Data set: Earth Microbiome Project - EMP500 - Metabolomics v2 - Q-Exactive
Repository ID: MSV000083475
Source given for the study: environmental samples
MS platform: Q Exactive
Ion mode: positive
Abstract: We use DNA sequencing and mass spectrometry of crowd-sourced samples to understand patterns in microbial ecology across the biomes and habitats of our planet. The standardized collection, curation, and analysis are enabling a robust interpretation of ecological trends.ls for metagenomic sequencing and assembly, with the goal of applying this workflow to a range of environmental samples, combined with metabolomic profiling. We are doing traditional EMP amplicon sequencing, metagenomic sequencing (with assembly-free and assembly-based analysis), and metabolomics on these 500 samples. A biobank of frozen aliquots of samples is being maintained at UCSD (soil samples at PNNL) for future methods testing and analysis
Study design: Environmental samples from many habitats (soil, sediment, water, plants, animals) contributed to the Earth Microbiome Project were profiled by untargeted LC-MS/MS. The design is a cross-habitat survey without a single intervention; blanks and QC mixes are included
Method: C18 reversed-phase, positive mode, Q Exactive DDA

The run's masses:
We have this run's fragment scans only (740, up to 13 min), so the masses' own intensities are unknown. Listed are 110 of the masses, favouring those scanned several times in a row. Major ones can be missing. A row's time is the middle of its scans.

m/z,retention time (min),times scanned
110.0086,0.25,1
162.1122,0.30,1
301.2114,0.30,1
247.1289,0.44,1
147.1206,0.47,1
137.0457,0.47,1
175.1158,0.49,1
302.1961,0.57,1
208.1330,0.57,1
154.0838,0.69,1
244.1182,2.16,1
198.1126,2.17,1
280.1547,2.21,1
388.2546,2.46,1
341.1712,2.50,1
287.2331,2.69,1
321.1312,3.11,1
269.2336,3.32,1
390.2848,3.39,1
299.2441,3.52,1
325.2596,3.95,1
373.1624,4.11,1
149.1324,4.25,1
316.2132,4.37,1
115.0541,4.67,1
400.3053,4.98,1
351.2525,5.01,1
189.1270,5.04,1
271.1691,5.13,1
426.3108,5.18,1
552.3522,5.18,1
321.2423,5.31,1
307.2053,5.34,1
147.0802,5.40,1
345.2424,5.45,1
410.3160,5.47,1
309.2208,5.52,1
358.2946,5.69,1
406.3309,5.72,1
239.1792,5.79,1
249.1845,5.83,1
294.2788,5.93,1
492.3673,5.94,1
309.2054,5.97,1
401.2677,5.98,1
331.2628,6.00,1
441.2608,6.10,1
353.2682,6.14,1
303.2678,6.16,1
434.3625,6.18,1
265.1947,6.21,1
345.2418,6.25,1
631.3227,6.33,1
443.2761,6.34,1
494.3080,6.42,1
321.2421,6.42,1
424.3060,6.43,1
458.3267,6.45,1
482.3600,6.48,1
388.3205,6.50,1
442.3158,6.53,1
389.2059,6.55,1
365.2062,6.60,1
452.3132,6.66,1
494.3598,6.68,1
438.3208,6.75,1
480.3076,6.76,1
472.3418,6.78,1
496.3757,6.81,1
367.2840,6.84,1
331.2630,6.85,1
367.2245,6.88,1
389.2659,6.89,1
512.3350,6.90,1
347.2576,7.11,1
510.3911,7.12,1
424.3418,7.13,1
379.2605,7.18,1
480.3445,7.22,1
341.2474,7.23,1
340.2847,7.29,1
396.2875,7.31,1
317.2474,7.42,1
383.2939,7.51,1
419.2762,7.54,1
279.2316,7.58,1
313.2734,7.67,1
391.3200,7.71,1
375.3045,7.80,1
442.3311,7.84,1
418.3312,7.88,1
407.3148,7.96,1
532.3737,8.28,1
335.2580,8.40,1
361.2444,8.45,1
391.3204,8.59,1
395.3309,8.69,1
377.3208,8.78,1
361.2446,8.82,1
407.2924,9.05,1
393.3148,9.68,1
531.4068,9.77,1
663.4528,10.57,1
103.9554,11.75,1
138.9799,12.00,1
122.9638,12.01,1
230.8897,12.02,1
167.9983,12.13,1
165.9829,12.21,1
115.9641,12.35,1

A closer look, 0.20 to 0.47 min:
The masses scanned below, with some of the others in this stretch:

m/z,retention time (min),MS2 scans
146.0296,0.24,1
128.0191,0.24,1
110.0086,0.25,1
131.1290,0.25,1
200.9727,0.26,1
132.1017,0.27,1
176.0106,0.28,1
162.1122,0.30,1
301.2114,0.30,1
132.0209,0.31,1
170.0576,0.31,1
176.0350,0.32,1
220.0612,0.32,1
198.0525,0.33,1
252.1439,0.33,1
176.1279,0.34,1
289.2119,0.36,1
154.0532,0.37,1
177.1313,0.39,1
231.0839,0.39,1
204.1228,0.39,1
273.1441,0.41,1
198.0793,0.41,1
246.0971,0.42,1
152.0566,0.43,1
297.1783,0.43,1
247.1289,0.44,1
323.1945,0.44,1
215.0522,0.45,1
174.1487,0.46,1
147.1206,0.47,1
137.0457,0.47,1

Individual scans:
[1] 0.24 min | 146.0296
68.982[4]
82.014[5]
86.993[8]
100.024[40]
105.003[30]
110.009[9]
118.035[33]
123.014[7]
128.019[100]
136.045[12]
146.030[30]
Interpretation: Probably not a sample metabolite as such: magnesium adduct ion, MgC3H8NO4+.

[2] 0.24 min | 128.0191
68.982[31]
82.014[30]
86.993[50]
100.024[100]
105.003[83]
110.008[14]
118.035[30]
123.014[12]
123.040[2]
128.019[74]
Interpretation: Probably not a sample metabolite as such: magnesium adduct ion, MgC3H6NO3+.

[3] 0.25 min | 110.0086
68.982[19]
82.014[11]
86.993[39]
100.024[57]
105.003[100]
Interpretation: Probably not a sample metabolite as such: magnesium adduct ion, MgC3H4NO2+.

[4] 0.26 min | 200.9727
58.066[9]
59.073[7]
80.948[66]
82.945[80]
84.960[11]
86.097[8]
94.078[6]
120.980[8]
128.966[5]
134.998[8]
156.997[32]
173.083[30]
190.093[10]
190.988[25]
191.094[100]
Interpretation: Probably not a sample metabolite as such: calcium adduct ion, CaC8H3NO3+. This scan alone may not settle the call.

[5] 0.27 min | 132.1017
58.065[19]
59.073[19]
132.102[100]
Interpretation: Composition C6H14NO2+; not identified further.
Annotated peaks:
132.102 C6H14NO2+ (precursor)
58.065 C3H8N+ loss of C3H6O2

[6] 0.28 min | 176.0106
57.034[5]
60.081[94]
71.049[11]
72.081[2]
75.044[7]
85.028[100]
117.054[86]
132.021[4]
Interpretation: Best ion formula, uncertain: C7H7KNO2+. This ion alone may not settle the call.

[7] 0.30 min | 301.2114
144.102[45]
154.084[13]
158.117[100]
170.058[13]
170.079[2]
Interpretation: Formula candidates: C15H29N2O4+ 0.26. Low-mass fragments fit 158.117 C8H16NO2+, 144.102 C7H14NO2+.

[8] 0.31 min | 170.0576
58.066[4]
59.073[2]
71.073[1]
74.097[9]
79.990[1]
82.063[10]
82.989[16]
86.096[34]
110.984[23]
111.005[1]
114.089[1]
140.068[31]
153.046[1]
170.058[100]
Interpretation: C6H13KNO2+; most likely C6H13NO2 as [M+K]+. No structure assigned. This ion alone may not settle the call.
Annotated peaks:
170.058 C6H13KNO2+ (precursor)
110.984 C3H4KO2+ loss of C3H9N
86.096 C5H12N+ loss of CHKO2
82.989 C2H4KO+ loss of C4H9NO
74.097 C4H12N+ loss of C2HKO2
58.066 C3H8N+

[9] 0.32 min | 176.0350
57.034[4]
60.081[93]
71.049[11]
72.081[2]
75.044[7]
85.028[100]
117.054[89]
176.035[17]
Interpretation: Tentatively 2-(Dimethylamino)ethanesulfonic acid, CN(C)CCS(=O)(=O)O (C4H11NO3S, [M+Na]+). Class: Organic sulfonic acids and derivatives. This ion alone may not settle the call.
Annotated peaks:
176.035 C4H11NNaO3S+ (precursor)
85.028 C4H5O2+
75.044 C3H7O2+
71.049 C4H7O+
60.081 C3H10N+
57.034 C3H5O+

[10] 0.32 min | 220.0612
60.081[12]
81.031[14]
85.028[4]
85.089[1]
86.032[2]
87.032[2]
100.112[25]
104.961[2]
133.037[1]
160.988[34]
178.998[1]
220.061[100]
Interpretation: Best ion formula, uncertain: C6H15NNaO4S+. This ion alone may not settle the call.
Annotated peaks:
220.061 C6H15NNaO4S+ (precursor)
160.988 C3H6NaO4S+ loss of C3H9N
104.961 H2NaO3S+
100.112 C6H14N+
85.028 C4H5O2+
81.031 C3H6NaO+
60.081 C3H10N+

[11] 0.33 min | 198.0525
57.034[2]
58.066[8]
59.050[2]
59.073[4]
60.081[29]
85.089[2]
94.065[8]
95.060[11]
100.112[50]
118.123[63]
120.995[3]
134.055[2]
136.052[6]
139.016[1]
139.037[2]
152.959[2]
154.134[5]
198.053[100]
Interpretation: Composition C7H13KNO3+; not identified further. This ion alone may not settle the call.

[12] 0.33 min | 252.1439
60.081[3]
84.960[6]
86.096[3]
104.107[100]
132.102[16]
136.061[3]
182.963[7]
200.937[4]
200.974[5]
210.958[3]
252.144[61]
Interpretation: C10H22NO6+; most likely C10H22NO6 as [M]+. No structure assigned.
Annotated peaks:
252.144 C10H22NO6+ (precursor)
132.102 C6H14NO2+
104.107 C5H14NO+
Possible structures for C10H22NO6 [M]+ (probability):
C[N+](C)(C)CCOC(=O)C(O)C(O)C(O)CO (in silico): 20%
something else: 80%

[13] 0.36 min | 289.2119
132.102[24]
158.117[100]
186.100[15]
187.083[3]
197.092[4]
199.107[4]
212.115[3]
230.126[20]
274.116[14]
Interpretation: Formula candidates: C14H29N2O4+ 0.60. If right, neutral C14H28N2O4, [M+H]+. If C14H29N2O4+: assigned ions: 158.117 C8H16NO2+, 132.102 C6H14NO2+.

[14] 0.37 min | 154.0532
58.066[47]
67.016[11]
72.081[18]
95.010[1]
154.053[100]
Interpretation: Comes out with scan 9, and together they fit one molecule, C4H11NO3S, as [M+Na]+ there and [M+H]+ here. [M+H]+ of C4H11NO3S, probably 2-(Dimethylamino)ethanesulfonic acid, CN(C)CCS(=O)(=O)O. Class: Organic sulfonic acids and derivatives.
Annotated peaks:
154.053 C4H12NO3S+ (precursor)
72.081 C4H10N+ loss of H2O3S
58.066 C3H8N+ dimethyliminium
Possible structures for C4H11NO3S [M+H]+ (probability):
2-(Dimethylamino)ethanesulfonic acid, CN(C)CCS(=O)(=O)O: 74%
something else: 26%

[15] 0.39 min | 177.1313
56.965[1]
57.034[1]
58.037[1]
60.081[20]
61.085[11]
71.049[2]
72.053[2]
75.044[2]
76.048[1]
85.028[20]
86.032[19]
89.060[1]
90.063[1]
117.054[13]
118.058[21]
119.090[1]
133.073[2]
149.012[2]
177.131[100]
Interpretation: Composition C8H18NO3+; not identified further. What was isolated is the M+1 isotope of that ion.

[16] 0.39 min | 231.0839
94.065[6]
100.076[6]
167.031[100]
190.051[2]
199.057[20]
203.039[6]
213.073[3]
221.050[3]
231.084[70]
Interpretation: Best ion formula, uncertain: C8H16NaO6+. This ion alone may not settle the call.
Annotated peaks:
231.084 C8H16NaO6+ (precursor)
199.057 C7H12NaO5+ loss of CH4O

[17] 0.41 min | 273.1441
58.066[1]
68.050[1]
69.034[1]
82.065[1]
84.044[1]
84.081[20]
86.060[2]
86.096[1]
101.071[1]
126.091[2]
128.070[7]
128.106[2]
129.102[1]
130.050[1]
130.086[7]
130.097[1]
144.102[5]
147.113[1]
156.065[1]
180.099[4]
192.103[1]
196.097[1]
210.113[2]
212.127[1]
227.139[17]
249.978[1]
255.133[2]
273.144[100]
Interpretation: C12H21N2O5+; most likely C12H20N2O5 as [M+H]+. No structure assigned. Class: Carboxylic acids and derivatives.
Annotated peaks:
273.144 C12H21N2O5+ (precursor)
227.139 C11H19N2O3+ loss of CH2O2
212.127 C11H18NO3+ loss of CH3NO2
210.113 C11H16NO3+ loss of CH5NO2
196.097 C10H14NO3+ loss of C2H7NO2
192.103 C11H14NO2+
156.065 C7H10NO3+
147.113 C6H15N2O2+
144.102 C7H14NO2+
130.086 C6H12NO2+
130.050 C5H8NO3+
129.102 C6H13N2O+
128.106 C7H14NO+
128.070 C6H10NO2+
126.091 C7H12NO+
101.071 C4H9N2O+
86.096 C5H12N+
86.060 C4H8NO+
84.081 C5H10N+
84.044 C4H6NO+
82.065 C5H8N+
69.034 C4H5O+
68.050 C4H6N+
58.066 C3H8N+
Possible structures for C12H20N2O5 [M+H]+ (probability):
NC(CCCCNC(=O)CC=CCC(=O)O)C(=O)O (in silico): 10%
NCCCCC(NC(=O)CC=CCC(=O)O)C(=O)O (in silico): 5%
something else: 85%

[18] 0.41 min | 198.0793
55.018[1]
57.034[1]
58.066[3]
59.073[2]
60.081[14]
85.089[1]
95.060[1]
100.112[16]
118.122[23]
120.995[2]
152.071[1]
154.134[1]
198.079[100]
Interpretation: Best ion formula, uncertain: C6H16NO4S+. Class: Organic sulfuric acids and derivatives.
Annotated peaks:
198.079 C6H16NO4S+ (precursor)
120.995 C3H5O3S+
118.122 C6H16NO+ loss of SO3
100.112 C6H14N+ loss of H2O4S
60.081 C3H10N+
58.066 C3H8N+
57.034 C3H5O+
Possible structures for C6H16NO4S [M]+ (probability):
CC(C[N+](C)(C)C)OS(=O)(=O)O (in silico): 21%
something else: 79%

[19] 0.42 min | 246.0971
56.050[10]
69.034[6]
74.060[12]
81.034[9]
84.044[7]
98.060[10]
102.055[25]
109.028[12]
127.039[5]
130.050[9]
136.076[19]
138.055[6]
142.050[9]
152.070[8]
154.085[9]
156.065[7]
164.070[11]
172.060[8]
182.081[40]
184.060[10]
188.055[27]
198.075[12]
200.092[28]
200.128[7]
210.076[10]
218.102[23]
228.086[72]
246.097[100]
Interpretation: Composition C10H16NO6+; not identified further.
Annotated peaks:
246.097 C10H16NO6+ (precursor)
228.086 C10H14NO5+ loss of H2O
218.102 C9H16NO5+ loss of CO
210.076 C10H12NO4+ loss of 2 H2O
200.092 C9H14NO4+ loss of CH2O2
198.075 C9H12NO4+ loss of CH4O2
188.055 C7H10NO5+ loss of C3H6O
184.060 C8H10NO4+ loss of C2H6O2
182.081 C9H12NO3+ loss of CH2O2 + H2O
172.060 C7H10NO4+ loss of C3H6O2
164.070 C9H10NO2+
156.065 C7H10NO3+ loss of C3H6O3
154.085 C8H12NO2+ loss of C2H4O4
152.070 C8H10NO2+ loss of C2H6O4
142.050 C6H8NO3+
138.055 C7H8NO2+
136.076 C8H10NO+
130.050 C5H8NO3+
127.039 C6H7O3+
109.028 C6H5O2+
102.055 C4H8NO2+
98.060 C5H8NO+
84.044 C4H6NO+
81.034 C5H5O+
74.060 C3H8NO+
69.034 C4H5O+
56.050 C3H6N+

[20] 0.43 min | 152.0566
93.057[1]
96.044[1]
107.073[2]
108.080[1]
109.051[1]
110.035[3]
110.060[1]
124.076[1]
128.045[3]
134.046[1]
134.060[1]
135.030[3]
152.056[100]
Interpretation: Composition C5H6N5O+; not identified further.

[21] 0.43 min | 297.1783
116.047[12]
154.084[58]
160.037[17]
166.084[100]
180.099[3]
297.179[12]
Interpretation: Formula candidates: C13H26N2NaO4+ 0.12.

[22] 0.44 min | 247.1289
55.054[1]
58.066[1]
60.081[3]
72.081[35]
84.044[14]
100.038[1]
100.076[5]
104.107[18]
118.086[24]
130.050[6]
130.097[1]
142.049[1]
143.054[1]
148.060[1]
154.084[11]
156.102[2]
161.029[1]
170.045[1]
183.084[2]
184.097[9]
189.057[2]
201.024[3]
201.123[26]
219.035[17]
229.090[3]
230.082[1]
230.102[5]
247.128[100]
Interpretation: Composition C10H19N2O5+; not identified further. Class: Carboxylic acids and derivatives.
Annotated peaks:
247.128 C10H19N2O5+ (precursor)
230.102 C10H16NO5+ loss of NH3
201.123 C9H17N2O3+ loss of CH2O2
184.097 C9H14NO3+ loss of CH5NO2
156.102 C8H14NO2+ loss of C2H5NO3
130.050 C5H8NO3+
118.086 C5H12NO2+
104.107 C5H14NO+
100.076 C5H10NO+
84.044 C4H6NO+
72.081 C4H10N+
60.081 C3H10N+

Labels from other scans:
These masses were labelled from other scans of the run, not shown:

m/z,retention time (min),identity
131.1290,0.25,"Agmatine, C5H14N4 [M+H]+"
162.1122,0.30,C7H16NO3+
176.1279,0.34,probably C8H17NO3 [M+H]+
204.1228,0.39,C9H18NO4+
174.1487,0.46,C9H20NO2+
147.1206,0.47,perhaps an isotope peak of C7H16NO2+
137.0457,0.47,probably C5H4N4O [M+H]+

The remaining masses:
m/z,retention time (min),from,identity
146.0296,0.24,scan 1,probably a magnesium adduct ion
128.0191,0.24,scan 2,probably a magnesium adduct ion
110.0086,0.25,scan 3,probably a magnesium adduct ion
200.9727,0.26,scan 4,probably a calcium adduct ion
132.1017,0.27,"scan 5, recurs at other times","C6H14NO2+ (perhaps background, or a peak's tail)"
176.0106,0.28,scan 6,tentatively C7H7KNO2+
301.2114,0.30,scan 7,unlabelled
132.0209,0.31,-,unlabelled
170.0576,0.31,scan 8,probably C6H13NO2 [M+K]+
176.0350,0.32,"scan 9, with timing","probably [M+Na]+ of the molecule that gives 154.0532 (likely 2-(Dimethylamino)ethanesulfonic acid), usually a lab contaminant"
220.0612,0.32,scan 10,tentatively C6H15NNaO4S+
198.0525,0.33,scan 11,probably C7H13KNO3+
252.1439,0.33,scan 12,probably C10H22NO6 [M]+
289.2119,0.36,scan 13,unlabelled
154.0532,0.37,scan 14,"likely 2-(Dimethylamino)ethanesulfonic acid, C4H11NO3S [M+H]+, usually a lab contaminant"
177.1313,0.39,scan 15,perhaps an isotope peak of C8H18NO3+
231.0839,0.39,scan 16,tentatively C8H16NaO6+
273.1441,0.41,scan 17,probably C12H20N2O5 [M+H]+
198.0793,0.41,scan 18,tentatively C6H16NO4S+
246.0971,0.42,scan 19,C10H16NO6+
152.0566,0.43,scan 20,probably C5H6N5O+
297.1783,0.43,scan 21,unlabelled
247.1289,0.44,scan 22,C10H19N2O5+
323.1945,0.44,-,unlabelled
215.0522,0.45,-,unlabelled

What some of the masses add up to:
- At 0.37 min, 2 masses probably come from one molecule, likely 2-(Dimethylamino)ethanesulfonic acid (C4H11NO3S), usually a lab contaminant: 154.0532 [M+H]+ and 176.0350 [M+Na]+.